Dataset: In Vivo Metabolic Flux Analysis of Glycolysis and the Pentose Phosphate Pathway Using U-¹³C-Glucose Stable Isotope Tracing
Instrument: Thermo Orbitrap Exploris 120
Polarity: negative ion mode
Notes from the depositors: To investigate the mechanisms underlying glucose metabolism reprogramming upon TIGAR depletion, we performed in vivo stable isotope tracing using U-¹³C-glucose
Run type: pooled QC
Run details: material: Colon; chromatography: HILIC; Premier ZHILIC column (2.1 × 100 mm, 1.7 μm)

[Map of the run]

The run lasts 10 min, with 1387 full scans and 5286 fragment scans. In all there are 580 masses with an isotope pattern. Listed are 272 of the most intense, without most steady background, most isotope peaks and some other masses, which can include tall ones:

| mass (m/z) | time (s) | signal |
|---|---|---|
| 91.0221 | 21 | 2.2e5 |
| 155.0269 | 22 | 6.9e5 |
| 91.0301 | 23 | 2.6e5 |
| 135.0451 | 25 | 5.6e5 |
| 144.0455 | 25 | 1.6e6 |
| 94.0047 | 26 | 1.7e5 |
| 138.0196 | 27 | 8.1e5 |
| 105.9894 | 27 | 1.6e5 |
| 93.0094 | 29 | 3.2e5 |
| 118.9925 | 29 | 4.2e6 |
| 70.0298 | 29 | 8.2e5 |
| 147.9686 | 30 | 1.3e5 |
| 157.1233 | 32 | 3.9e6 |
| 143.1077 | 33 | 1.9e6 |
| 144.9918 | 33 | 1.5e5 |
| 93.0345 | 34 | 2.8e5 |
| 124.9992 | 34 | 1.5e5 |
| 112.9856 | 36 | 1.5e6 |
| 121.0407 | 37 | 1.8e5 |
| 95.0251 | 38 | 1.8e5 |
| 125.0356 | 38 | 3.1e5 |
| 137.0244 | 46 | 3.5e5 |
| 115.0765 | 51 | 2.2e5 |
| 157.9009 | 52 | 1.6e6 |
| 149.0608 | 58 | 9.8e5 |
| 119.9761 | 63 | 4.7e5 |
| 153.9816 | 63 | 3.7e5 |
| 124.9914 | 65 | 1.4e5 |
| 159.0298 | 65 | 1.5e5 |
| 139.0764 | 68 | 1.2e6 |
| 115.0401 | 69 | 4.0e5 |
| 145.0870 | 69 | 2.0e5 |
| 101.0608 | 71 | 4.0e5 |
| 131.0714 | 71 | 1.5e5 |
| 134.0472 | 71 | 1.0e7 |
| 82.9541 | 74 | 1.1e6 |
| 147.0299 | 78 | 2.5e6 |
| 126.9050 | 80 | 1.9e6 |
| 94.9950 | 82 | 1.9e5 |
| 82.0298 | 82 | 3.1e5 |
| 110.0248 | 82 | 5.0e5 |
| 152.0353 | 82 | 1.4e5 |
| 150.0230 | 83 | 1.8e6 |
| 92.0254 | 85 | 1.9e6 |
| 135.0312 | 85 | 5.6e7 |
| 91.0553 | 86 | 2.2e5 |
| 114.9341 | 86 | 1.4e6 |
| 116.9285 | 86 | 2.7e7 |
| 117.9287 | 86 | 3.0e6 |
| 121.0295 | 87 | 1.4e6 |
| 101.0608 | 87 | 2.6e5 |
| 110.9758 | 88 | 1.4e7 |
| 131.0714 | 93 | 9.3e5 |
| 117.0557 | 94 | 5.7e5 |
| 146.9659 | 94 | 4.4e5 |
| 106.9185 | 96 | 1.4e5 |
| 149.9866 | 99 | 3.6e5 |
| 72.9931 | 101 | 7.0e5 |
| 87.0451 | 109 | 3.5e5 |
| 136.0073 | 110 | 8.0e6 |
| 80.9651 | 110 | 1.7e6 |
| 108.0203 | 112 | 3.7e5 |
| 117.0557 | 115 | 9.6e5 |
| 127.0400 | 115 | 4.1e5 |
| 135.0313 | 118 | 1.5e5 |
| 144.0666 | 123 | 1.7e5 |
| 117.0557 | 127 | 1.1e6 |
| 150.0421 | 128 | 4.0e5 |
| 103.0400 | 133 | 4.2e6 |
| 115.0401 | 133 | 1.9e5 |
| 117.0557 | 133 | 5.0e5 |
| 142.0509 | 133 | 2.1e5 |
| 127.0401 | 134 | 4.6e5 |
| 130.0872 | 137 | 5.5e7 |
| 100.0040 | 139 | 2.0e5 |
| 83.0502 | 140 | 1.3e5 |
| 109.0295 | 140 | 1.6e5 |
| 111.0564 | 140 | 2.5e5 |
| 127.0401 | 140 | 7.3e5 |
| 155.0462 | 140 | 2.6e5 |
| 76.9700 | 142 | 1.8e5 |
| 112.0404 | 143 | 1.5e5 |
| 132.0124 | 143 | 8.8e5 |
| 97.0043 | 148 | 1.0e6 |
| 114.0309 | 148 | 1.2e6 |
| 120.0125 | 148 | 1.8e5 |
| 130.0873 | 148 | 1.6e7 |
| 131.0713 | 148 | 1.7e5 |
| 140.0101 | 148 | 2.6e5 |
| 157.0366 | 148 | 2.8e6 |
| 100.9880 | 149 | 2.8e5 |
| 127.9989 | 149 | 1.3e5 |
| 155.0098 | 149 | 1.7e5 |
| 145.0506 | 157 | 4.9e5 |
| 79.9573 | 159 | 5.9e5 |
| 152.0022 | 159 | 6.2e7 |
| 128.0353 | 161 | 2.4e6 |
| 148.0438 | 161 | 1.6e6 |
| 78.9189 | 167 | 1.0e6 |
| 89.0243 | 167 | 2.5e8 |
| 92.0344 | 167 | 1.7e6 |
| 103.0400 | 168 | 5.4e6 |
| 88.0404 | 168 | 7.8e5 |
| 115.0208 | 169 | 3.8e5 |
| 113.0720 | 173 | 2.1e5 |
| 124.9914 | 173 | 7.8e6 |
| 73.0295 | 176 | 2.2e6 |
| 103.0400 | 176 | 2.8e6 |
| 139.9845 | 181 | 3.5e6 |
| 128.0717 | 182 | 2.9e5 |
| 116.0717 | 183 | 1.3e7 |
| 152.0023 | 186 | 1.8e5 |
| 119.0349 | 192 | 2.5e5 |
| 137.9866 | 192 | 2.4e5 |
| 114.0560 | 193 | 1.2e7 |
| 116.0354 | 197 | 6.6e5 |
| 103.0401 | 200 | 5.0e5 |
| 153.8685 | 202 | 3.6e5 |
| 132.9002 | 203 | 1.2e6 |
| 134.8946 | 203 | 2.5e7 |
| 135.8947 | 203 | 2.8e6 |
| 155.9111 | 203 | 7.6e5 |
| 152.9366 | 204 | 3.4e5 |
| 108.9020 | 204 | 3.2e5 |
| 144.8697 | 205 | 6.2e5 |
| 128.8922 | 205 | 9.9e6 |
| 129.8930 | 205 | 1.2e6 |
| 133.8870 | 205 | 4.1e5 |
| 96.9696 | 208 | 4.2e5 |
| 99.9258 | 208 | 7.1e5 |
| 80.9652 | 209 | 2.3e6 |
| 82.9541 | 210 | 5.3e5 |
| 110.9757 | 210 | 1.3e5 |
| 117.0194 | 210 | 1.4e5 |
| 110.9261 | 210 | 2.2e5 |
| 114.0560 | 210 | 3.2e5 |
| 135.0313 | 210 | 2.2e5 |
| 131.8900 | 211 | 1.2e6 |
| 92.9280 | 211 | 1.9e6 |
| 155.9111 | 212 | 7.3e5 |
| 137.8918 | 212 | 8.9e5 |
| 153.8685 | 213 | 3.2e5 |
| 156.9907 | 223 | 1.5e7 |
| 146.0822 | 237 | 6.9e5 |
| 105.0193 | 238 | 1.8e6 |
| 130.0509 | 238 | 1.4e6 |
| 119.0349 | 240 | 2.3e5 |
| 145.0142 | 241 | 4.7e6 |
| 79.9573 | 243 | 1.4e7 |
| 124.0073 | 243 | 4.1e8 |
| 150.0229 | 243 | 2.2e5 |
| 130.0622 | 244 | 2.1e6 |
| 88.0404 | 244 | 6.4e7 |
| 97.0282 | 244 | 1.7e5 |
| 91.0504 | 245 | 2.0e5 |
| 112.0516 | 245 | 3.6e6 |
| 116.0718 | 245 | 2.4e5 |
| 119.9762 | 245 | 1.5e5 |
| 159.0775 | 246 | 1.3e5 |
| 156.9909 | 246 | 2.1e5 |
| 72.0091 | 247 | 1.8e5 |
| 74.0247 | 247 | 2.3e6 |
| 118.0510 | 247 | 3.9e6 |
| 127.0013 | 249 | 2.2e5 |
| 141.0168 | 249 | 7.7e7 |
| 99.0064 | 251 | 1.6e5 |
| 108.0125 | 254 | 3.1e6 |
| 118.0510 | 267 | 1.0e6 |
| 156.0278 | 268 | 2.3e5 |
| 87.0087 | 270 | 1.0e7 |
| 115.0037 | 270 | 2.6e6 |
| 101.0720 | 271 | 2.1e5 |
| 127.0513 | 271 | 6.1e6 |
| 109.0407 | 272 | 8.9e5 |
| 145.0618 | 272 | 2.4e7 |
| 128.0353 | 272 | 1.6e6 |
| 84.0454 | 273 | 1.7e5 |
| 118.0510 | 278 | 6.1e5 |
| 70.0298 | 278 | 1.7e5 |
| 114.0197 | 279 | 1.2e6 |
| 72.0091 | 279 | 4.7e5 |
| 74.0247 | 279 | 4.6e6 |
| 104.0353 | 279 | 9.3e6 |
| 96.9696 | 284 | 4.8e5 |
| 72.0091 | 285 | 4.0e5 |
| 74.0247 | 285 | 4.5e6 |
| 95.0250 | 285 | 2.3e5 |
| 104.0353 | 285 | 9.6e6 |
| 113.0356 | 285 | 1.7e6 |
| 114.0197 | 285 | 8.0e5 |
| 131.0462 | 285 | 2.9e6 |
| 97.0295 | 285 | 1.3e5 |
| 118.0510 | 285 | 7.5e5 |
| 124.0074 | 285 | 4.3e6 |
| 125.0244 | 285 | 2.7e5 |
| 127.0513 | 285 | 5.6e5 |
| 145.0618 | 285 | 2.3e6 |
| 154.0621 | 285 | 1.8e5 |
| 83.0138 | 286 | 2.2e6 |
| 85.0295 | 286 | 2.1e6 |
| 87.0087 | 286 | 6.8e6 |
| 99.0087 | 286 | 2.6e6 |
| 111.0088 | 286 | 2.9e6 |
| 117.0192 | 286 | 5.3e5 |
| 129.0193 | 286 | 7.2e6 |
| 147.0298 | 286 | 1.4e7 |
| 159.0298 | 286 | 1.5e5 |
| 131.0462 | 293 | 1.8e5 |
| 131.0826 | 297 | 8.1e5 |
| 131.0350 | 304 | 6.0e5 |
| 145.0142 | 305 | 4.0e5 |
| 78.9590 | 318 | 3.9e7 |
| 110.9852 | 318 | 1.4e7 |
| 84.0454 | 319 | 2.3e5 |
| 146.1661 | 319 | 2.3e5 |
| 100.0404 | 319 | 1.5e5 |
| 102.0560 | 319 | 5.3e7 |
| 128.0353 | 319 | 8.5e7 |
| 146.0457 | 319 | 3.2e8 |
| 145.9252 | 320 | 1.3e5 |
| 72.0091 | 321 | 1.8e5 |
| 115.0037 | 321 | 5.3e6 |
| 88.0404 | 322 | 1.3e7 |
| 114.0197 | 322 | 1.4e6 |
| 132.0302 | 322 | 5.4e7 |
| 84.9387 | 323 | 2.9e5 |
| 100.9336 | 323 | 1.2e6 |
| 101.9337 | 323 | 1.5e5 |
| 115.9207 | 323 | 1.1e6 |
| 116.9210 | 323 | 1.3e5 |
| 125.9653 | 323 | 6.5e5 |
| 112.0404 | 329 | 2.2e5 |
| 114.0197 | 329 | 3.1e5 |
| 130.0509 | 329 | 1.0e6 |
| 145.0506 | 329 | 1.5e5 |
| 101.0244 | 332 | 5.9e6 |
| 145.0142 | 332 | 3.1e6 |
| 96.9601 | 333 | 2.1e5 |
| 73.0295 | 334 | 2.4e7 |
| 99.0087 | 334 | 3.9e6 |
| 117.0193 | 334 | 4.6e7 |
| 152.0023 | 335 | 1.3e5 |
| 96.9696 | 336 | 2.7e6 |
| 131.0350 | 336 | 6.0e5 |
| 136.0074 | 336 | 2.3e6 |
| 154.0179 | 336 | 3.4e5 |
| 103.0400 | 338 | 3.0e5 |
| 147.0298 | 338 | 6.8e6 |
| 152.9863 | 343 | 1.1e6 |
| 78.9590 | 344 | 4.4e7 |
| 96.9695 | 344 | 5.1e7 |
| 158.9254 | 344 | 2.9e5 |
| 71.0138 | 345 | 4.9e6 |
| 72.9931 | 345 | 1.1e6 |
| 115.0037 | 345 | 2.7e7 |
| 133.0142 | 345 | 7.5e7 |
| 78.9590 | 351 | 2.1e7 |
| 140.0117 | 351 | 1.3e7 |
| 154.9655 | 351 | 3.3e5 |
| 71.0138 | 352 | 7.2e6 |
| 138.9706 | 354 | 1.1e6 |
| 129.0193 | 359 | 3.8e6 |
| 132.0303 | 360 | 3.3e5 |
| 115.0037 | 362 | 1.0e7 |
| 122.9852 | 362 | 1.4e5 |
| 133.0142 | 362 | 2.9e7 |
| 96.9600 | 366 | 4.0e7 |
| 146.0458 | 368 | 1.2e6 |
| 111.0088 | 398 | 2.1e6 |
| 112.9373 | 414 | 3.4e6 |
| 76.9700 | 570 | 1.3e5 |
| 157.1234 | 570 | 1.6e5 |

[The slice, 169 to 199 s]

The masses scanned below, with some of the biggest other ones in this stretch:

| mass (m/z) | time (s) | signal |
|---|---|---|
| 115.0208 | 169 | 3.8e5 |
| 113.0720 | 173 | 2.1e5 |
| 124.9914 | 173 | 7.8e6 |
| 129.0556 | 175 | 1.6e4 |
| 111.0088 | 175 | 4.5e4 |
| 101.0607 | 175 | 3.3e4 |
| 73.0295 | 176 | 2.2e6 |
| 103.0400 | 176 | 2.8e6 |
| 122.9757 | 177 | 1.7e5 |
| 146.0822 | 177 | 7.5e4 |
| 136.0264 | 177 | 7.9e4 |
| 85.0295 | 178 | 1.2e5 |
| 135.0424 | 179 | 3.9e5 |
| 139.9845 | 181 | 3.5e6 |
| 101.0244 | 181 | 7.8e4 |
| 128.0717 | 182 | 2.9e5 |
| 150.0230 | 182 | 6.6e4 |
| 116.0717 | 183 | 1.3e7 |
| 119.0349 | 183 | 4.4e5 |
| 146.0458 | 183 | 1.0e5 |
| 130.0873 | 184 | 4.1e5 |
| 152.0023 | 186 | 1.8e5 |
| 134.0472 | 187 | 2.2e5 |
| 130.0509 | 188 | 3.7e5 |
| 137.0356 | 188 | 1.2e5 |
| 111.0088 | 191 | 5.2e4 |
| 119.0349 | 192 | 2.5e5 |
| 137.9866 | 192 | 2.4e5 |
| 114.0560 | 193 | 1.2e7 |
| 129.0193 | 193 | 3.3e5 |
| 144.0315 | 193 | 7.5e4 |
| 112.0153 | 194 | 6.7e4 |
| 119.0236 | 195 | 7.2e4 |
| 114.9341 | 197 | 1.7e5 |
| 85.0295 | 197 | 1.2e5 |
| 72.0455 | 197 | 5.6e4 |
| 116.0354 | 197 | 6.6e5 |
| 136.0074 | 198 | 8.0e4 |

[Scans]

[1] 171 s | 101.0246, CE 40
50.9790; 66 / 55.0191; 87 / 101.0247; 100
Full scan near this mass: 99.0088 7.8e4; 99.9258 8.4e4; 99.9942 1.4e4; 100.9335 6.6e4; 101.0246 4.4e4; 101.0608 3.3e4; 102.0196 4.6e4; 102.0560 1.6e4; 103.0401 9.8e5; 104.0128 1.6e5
Ion formula C4H5O3-; adduct and structure open.
Fragment ions: 55.0191: C3H3O-; 101.0247: C4H5O3- precursor

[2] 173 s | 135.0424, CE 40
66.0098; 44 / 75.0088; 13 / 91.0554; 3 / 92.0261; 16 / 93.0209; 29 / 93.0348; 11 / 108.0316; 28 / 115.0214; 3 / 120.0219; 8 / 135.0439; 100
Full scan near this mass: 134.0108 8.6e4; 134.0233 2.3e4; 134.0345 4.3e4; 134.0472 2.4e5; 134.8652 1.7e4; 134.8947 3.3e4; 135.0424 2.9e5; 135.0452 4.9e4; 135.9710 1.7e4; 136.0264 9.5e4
C4H3N6-; most likely C4H4N6 as [M-H]-. No structure assigned.

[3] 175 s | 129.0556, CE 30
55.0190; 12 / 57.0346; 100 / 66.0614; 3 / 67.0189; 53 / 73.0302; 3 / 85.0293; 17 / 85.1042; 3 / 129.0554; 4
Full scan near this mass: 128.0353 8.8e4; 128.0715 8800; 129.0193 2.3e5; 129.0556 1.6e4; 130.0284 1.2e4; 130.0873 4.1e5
Ion formula C6H9O3-; adduct and structure open.
Fragment ions: 55.0190: C3H3O-; 57.0346: C3H5O-; 67.0189: C4H3O-; 85.0293: C4H5O2-; 129.0554: C6H9O3- precursor

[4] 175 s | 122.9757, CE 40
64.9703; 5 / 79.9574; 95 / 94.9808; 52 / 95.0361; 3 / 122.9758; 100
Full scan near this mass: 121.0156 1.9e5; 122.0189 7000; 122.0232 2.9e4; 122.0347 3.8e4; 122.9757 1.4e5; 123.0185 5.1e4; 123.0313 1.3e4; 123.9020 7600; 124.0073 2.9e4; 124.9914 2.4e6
Ion formula C2H3O4S-; adduct and structure open. Likely class: Organic sulfonic acids and derivatives.
Fragment ions: 64.9703: HO2S-; 94.9808: CH3O3S-; 122.9758: C2H3O4S- precursor

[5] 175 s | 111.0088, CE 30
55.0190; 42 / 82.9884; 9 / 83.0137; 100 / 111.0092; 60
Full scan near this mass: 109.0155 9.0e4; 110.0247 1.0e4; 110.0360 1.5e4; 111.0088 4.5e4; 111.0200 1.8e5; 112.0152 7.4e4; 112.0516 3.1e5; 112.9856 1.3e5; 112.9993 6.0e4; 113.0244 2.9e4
C5H3O3-; most likely C5H4O3 as [M-H]-. No structure assigned.
Fragment ions: 55.0190: C3H3O-; 83.0137: C4H3O2-; 111.0092: C5H3O3- precursor
Possible structures for C5H4O3 [M-H]- (probability): 3-hydroxy-2H-pyran-2-one, O=c1occcc1O: 25%; 4-hydroxyfuran-3-carbaldehyde, O=Cc1cocc1O: 9%; 3-Hydroxy-4H-pyran-4-one, O=c1ccocc1O: 7%; other: 59%

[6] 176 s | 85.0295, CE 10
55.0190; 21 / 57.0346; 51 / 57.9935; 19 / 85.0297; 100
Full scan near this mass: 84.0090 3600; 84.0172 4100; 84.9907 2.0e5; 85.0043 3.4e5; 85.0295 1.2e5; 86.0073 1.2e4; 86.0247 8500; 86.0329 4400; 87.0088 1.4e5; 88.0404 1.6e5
C4H5O2-; most likely C4H6O2 as [M-H]-. No structure assigned.
Fragment ions: 55.0190: C3H3O-; 57.0346: C3H5O-; 85.0297: C4H5O2- precursor
Possible structures for C4H6O2 [M-H]- (probability): Methacrylic acid, C=C(C)C(=O)O: 32%; Crotonic acid, CC=CC(=O)O: 14%; other: 54%

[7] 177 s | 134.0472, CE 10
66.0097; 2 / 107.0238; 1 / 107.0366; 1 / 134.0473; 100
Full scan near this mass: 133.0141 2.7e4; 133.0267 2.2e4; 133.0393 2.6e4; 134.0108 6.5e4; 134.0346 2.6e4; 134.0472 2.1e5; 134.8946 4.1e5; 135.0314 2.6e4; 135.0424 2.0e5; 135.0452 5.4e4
Ion formula C5H4N5-; adduct and structure open.
Fragment ions: 107.0366: C4H3N4-; 134.0473: C5H4N5- precursor

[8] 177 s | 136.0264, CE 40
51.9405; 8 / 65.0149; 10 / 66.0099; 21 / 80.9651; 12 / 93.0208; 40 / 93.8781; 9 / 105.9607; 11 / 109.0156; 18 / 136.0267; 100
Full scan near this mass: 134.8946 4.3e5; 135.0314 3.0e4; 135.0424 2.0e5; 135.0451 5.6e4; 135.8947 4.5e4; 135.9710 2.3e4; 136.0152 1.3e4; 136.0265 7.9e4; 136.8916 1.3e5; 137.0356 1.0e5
Ion formula C4H2N5O-; adduct and structure open.
Fragment ions: 65.0149: C3HN2-; 136.0267: C4H2N5O- precursor

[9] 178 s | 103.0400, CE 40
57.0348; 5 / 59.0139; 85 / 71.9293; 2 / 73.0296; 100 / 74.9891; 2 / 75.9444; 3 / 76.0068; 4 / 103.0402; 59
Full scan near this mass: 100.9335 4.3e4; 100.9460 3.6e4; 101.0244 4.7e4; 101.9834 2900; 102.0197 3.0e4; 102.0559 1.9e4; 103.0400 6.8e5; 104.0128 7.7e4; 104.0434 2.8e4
Ion formula C4H7O3-; adduct and structure open.
Fragment ions: 57.0348: C3H5O-; 59.0139: C2H3O2-; 73.0296: C3H5O2-; 103.0402: C4H7O3- precursor

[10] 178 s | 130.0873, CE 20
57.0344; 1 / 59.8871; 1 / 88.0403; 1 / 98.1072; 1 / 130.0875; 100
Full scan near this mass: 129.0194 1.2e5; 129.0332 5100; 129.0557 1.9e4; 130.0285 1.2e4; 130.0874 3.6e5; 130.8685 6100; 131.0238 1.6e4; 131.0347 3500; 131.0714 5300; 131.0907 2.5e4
Ion formula C6H12NO2-; adduct and structure open.
Fragment ions: 57.0344: C3H5O-; 88.0403: C3H6NO2-; 130.0875: C6H12NO2- precursor

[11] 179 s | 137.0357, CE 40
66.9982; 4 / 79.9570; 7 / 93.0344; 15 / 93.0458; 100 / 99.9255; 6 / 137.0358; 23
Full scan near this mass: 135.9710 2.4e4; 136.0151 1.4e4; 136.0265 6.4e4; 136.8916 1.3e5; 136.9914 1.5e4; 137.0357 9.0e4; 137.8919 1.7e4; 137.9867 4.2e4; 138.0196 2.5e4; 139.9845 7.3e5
Ion formula C6H5N2O2-; adduct and structure open.
Fragment ions: 93.0458: C5H5N2-; 137.0358: C6H5N2O2- precursor

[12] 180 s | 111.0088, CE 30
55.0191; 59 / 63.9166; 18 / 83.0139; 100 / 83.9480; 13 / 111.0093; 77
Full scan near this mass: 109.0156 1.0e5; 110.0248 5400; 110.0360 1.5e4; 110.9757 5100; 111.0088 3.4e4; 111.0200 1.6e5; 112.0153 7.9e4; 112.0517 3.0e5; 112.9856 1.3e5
C5H3O3-; most likely C5H4O3 as [M-H]-. No structure assigned.
Fragment ions: 55.0191: C3H3O-; 83.0139: C4H3O2-; 111.0093: C5H3O3- precursor
Possible structures for C5H4O3 [M-H]- (probability): 3-hydroxy-2H-pyran-2-one, O=c1occcc1O: 25%; 3-Hydroxy-4H-pyran-4-one, O=c1ccocc1O: 11%; 3-hydroxyfuran-2-carbaldehyde, O=Cc1occc1O: 5%; 5-hydroxyfuran-2-carbaldehyde, O=Cc1ccc(O)o1: 3%; other: 56%

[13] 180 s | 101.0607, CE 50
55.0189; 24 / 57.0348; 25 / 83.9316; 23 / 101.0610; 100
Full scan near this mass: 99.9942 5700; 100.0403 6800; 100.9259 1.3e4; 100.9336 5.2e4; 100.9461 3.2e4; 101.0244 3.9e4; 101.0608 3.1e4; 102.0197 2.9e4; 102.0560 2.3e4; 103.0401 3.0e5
Ion formula C5H9O2-; adduct and structure open.
Fragment ions: 55.0189: C3H3O-; 57.0348: C3H5O-; 101.0610: C5H9O2- precursor
Possible structures for C5H10O2 [M-H]- (probability): isovalerate, CC(C)CC(=O)O: 6%; 2-methylbutanoate, CCC(C)C(=O)O: 6%; other: 88%

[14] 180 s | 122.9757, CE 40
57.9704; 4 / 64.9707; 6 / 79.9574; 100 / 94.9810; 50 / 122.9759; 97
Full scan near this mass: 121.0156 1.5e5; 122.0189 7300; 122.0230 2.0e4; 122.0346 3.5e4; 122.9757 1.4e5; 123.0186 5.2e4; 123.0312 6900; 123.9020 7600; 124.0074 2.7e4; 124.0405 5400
Ion formula C2H3O4S-; adduct and structure open. Likely class: Organic sulfonic acids and derivatives.
Fragment ions: 64.9707: HO2S-; 94.9810: CH3O3S-; 122.9759: C2H3O4S- precursor

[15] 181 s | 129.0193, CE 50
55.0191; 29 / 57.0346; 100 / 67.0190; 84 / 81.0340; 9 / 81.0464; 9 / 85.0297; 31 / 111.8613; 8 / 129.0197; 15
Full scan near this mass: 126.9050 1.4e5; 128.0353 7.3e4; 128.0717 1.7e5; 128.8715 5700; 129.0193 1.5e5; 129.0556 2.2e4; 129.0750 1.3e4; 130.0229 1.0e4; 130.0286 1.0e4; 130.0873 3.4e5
Ion formula C5H5O4-; adduct and structure open.
Fragment ions: 55.0191: C3H3O-; 57.0346: C3H5O-; 67.0190: C4H3O-; 85.0297: C4H5O2-; 129.0197: C5H5O4- precursor

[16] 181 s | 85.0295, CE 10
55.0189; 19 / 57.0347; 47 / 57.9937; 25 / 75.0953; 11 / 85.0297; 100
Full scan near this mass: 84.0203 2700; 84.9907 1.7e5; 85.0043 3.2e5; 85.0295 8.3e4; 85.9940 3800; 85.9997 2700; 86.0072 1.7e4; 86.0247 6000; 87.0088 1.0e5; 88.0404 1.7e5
C4H5O2-; most likely C4H6O2 as [M-H]-. No structure assigned.
Fragment ions: 55.0189: C3H3O-; 57.0347: C3H5O-; 85.0297: C4H5O2- precursor
Possible structures for C4H6O2 [M-H]- (probability): Methacrylic acid, C=C(C)C(=O)O: 32%; Crotonic acid, CC=CC(=O)O: 14%; other: 54%

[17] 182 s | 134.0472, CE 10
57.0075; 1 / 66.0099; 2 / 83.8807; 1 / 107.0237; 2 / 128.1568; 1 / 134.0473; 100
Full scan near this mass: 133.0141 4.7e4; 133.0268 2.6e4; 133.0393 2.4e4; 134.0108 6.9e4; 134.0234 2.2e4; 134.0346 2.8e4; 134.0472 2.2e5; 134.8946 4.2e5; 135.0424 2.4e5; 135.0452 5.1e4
Ion formula C5H4N5-; adduct and structure open.

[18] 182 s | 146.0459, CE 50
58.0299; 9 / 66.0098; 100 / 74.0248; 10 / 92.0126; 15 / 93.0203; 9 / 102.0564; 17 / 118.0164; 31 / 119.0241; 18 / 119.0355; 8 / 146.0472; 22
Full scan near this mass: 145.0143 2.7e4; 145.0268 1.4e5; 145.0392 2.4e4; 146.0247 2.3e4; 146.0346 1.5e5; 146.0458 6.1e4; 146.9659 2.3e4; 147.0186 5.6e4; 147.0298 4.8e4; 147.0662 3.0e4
Low-mass fragments fit 119.0355 C4H7O4-, 102.0564 C4H8NO2-, 74.0248 C2H4NO2-, 58.0299 C2H4NO-. The spectrum may be mixed.

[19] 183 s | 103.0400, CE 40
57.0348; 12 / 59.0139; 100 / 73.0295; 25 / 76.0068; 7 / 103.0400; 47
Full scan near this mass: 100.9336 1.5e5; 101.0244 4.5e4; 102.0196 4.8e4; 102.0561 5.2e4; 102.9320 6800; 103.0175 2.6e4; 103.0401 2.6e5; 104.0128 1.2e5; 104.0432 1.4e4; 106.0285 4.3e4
Ion formula C4H7O3-; adduct and structure open.
Fragment ions: 57.0348: C3H5O-; 59.0139: C2H3O2-; 73.0295: C3H5O2-; 103.0400: C4H7O3- precursor

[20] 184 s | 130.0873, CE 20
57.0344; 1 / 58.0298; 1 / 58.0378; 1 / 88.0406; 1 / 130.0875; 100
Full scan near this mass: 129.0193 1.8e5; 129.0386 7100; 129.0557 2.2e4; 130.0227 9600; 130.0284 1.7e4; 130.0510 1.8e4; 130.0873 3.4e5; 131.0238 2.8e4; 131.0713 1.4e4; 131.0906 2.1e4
Ion formula C6H12NO2-; adduct and structure open. Likely class: Carboxylic acids and derivatives.
Fragment ions: 57.0344: C3H5O-; 58.0298: C2H4NO-; 88.0406: C3H6NO2-; 130.0875: C6H12NO2- precursor

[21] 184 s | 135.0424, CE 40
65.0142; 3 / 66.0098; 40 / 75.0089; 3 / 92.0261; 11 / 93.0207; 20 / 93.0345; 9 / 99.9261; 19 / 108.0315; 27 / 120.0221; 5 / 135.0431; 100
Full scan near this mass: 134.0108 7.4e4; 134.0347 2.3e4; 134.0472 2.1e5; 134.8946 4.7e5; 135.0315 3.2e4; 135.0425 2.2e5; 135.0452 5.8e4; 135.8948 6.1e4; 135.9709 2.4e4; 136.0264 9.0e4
C4H3N6-; most likely C4H4N6 as [M-H]-. No structure assigned.

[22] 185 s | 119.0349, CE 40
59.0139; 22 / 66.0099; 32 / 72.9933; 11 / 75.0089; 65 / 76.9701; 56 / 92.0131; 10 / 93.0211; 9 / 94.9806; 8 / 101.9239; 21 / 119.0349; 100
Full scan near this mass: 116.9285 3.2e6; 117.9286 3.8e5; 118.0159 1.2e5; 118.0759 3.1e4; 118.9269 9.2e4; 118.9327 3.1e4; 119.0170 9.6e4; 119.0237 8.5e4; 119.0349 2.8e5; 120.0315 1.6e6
Ion formula C4H7O4-; adduct and structure open. Another ion of the same compound would help confirm this. The spectrum may be mixed.

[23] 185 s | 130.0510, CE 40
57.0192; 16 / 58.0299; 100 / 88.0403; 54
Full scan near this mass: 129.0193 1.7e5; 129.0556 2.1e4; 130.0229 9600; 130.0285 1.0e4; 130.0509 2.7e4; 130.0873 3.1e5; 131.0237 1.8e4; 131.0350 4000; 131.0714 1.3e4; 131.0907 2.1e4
Ion formula C5H8NO3-; adduct and structure open. Likely class: Carboxylic acids and derivatives.
Fragment ions: 58.0299: C2H4NO-; 88.0403: C3H6NO2-

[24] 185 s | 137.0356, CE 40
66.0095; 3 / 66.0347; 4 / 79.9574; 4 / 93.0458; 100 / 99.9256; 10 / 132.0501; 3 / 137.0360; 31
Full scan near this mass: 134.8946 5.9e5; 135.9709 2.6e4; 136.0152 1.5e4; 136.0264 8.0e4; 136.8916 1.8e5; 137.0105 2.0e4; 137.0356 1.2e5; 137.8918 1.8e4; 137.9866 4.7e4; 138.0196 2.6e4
Ion formula C6H5N2O2-; adduct and structure open.
Fragment ions: 93.0458: C5H5N2-; 137.0360: C6H5N2O2- precursor

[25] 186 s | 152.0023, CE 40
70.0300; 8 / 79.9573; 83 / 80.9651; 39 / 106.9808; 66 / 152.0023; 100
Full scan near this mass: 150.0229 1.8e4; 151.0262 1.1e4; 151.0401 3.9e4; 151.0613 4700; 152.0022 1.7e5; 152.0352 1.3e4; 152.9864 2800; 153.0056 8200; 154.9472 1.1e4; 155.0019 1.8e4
C3H6NO4S-; most likely C3H7NO4S as [M-H]-. No structure assigned. Likely class: Organic sulfonic acids and derivatives.
Fragment ions: 70.0300: C3H4NO-; 80.9651: HO3S-; 106.9808: C2H3O3S-; 152.0023: C3H6NO4S- precursor
Possible structures for C3H7NO4S [M-H]- (probability): 2-formamidoethanesulfonic acid, O=CNCCS(=O)(=O)O (in silico): 19%; other: 81%

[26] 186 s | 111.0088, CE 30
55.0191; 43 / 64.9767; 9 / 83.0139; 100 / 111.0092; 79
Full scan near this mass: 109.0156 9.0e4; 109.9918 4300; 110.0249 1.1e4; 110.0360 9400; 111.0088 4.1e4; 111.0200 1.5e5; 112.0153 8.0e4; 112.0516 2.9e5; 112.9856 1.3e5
C5H3O3-; most likely C5H4O3 as [M-H]-. No structure assigned.
Fragment ions: 55.0191: C3H3O-; 83.0139: C4H3O2-; 111.0092: C5H3O3- precursor
Possible structures for C5H4O3 [M-H]- (probability): 3-hydroxy-2H-pyran-2-one, O=c1occcc1O: 25%; 3-Hydroxy-4H-pyran-4-one, O=c1ccocc1O: 7%; 3-hydroxyfuran-2-carbaldehyde, O=Cc1occc1O: 4%; 5-hydroxyfuran-2-carbaldehyde, O=Cc1ccc(O)o1: 3%; other: 61%

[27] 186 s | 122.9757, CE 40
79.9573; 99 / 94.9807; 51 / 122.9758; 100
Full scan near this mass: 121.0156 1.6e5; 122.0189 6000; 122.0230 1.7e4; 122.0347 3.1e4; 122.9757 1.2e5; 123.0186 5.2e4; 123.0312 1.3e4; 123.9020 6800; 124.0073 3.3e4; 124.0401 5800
Ion formula C2H3O4S-; adduct and structure open. Likely class: Organic sulfonic acids and derivatives.
Fragment ions: 94.9807: CH3O3S-; 122.9758: C2H3O4S- precursor

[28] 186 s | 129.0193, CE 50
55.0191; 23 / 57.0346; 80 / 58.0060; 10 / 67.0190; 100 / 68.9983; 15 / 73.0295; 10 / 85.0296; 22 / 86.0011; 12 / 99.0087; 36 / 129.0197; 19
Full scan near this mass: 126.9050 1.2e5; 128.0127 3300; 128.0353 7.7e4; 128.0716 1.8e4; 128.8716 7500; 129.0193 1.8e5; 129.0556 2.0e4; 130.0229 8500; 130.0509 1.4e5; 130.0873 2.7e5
Ion formula C5H5O4-; adduct and structure open.
Fragment ions: 55.0191: C3H3O-; 57.0346: C3H5O-; 67.0190: C4H3O-; 68.9983: C3HO2-; 73.0295: C3H5O2-; 85.0296: C4H5O2-; 99.0087: C4H3O3-; 129.0197: C5H5O4- precursor

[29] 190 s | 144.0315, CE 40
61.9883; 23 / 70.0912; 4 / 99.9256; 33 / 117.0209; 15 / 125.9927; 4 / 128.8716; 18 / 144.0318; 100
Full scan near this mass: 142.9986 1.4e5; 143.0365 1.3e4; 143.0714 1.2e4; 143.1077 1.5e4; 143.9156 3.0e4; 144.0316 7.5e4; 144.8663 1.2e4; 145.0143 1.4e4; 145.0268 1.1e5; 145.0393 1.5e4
Ion formula probably C6H2N5-.

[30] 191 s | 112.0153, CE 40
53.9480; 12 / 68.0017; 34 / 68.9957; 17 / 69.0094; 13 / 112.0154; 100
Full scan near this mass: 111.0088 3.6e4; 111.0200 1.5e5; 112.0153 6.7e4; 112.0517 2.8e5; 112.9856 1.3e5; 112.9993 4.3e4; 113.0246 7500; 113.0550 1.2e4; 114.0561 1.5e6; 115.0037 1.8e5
C3H2N3O2-; most likely C3H3N3O2 as [M-H]-. No structure assigned.
Fragment ions: 68.0017: C2N2O-•; 69.0094: C2HN2O-; 112.0154: C3H2N3O2- precursor

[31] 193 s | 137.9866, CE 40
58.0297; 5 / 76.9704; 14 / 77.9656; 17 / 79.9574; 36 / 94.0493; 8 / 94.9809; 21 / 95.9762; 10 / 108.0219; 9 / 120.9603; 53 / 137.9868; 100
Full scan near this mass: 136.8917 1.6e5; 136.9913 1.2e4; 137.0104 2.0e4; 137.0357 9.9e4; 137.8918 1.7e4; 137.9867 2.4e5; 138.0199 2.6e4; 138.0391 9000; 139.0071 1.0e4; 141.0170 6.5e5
Ion formula probably C2H4NO4S-.
Fragment ions: 58.0297: C2H4NO-; 76.9704: CHO2S-; 94.9809: CH3O3S-; 120.9603: C2HO4S-; 137.9868: C2H4NO4S- precursor

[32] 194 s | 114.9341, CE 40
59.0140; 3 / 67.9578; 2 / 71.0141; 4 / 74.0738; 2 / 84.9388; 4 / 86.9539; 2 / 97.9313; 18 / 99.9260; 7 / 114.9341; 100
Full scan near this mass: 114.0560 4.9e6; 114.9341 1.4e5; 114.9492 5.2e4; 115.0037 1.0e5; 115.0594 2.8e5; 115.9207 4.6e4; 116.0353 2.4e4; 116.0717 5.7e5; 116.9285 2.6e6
No annotation. The spectrum may be mixed.

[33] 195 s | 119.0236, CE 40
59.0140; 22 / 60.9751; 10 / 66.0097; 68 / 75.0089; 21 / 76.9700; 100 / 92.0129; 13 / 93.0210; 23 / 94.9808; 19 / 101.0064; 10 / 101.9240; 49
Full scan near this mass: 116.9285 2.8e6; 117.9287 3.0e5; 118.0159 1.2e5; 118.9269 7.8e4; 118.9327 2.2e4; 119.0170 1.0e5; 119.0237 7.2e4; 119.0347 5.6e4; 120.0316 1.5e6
Low-mass fragments fit 75.0089 C2H3O3-, 59.0140 C2H3O2-. The spectrum may be mixed.

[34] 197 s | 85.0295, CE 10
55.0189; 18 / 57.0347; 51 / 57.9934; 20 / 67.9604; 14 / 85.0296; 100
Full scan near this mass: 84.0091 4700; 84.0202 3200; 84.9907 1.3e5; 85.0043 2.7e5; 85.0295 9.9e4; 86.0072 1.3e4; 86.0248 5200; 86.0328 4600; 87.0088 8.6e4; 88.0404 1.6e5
C4H5O2-; most likely C4H6O2 as [M-H]-. No structure assigned.
Fragment ions: 55.0189: C3H3O-; 57.0347: C3H5O-; 85.0296: C4H5O2- precursor
Possible structures for C4H6O2 [M-H]- (probability): Methacrylic acid, C=C(C)C(=O)O: 32%; Crotonic acid, CC=CC(=O)O: 14%; other: 54%

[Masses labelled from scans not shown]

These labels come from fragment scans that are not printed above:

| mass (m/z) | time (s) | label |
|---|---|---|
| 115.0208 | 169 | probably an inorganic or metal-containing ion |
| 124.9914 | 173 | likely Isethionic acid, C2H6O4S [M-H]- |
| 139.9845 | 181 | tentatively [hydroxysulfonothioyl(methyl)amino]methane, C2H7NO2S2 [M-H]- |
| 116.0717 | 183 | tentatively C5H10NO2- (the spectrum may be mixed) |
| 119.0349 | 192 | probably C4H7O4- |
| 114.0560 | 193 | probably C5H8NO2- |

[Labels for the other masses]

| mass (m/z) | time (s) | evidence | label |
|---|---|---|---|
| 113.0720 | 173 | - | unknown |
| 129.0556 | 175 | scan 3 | C6H9O3- |
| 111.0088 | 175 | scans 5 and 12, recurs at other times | probably C5H4O3 [M-H]- (perhaps background, or a peak's tail) |
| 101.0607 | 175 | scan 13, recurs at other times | C5H9O2- (perhaps background, or a peak's tail) |
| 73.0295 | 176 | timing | probably an in-source fragment of the molecule that gives 103.0400 (C4H7O3-) |
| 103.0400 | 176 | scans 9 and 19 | C4H7O3- |
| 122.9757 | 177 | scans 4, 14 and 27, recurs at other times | C2H3O4S- (perhaps background, or a peak's tail) |
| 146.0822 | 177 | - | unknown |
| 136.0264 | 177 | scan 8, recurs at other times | C4H2N5O- (perhaps background, or a peak's tail) |
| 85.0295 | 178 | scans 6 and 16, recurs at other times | probably C4H6O2 [M-H]- (perhaps background, or a peak's tail) |
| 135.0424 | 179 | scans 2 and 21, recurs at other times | probably C4H4N6 [M-H]- (perhaps background, or a peak's tail) |
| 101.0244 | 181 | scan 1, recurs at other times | C4H5O3- (perhaps background, or a peak's tail) |
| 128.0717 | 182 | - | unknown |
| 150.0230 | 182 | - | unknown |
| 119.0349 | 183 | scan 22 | probably C4H7O4- (the spectrum may be mixed) |
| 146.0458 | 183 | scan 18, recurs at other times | unknown (perhaps background, or a peak's tail) |
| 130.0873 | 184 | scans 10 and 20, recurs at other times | C6H12NO2- (perhaps background, or a peak's tail) |
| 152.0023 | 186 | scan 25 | probably C3H7NO4S [M-H]- |
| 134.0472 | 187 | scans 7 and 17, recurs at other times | C5H4N5- (perhaps background, or a peak's tail) |
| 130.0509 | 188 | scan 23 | C5H8NO3- |
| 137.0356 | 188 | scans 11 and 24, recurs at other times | C6H5N2O2- (perhaps background, or a peak's tail) |
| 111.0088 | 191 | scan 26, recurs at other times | probably C5H4O3 [M-H]- (perhaps background, or a peak's tail) |
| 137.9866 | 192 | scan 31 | tentatively C2H4NO4S- |
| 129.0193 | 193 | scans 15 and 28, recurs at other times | C5H5O4- (perhaps background, or a peak's tail) |
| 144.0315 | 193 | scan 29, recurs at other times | tentatively C6H2N5- (perhaps background, or a peak's tail) |
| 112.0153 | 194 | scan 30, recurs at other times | probably C3H3N3O2 [M-H]- (perhaps background, or a peak's tail) |
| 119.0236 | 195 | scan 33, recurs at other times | unknown (perhaps background, or a peak's tail) |
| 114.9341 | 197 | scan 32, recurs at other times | unknown (perhaps background, or a peak's tail) |
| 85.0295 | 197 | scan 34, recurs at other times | probably C4H6O2 [M-H]- (perhaps background, or a peak's tail) |
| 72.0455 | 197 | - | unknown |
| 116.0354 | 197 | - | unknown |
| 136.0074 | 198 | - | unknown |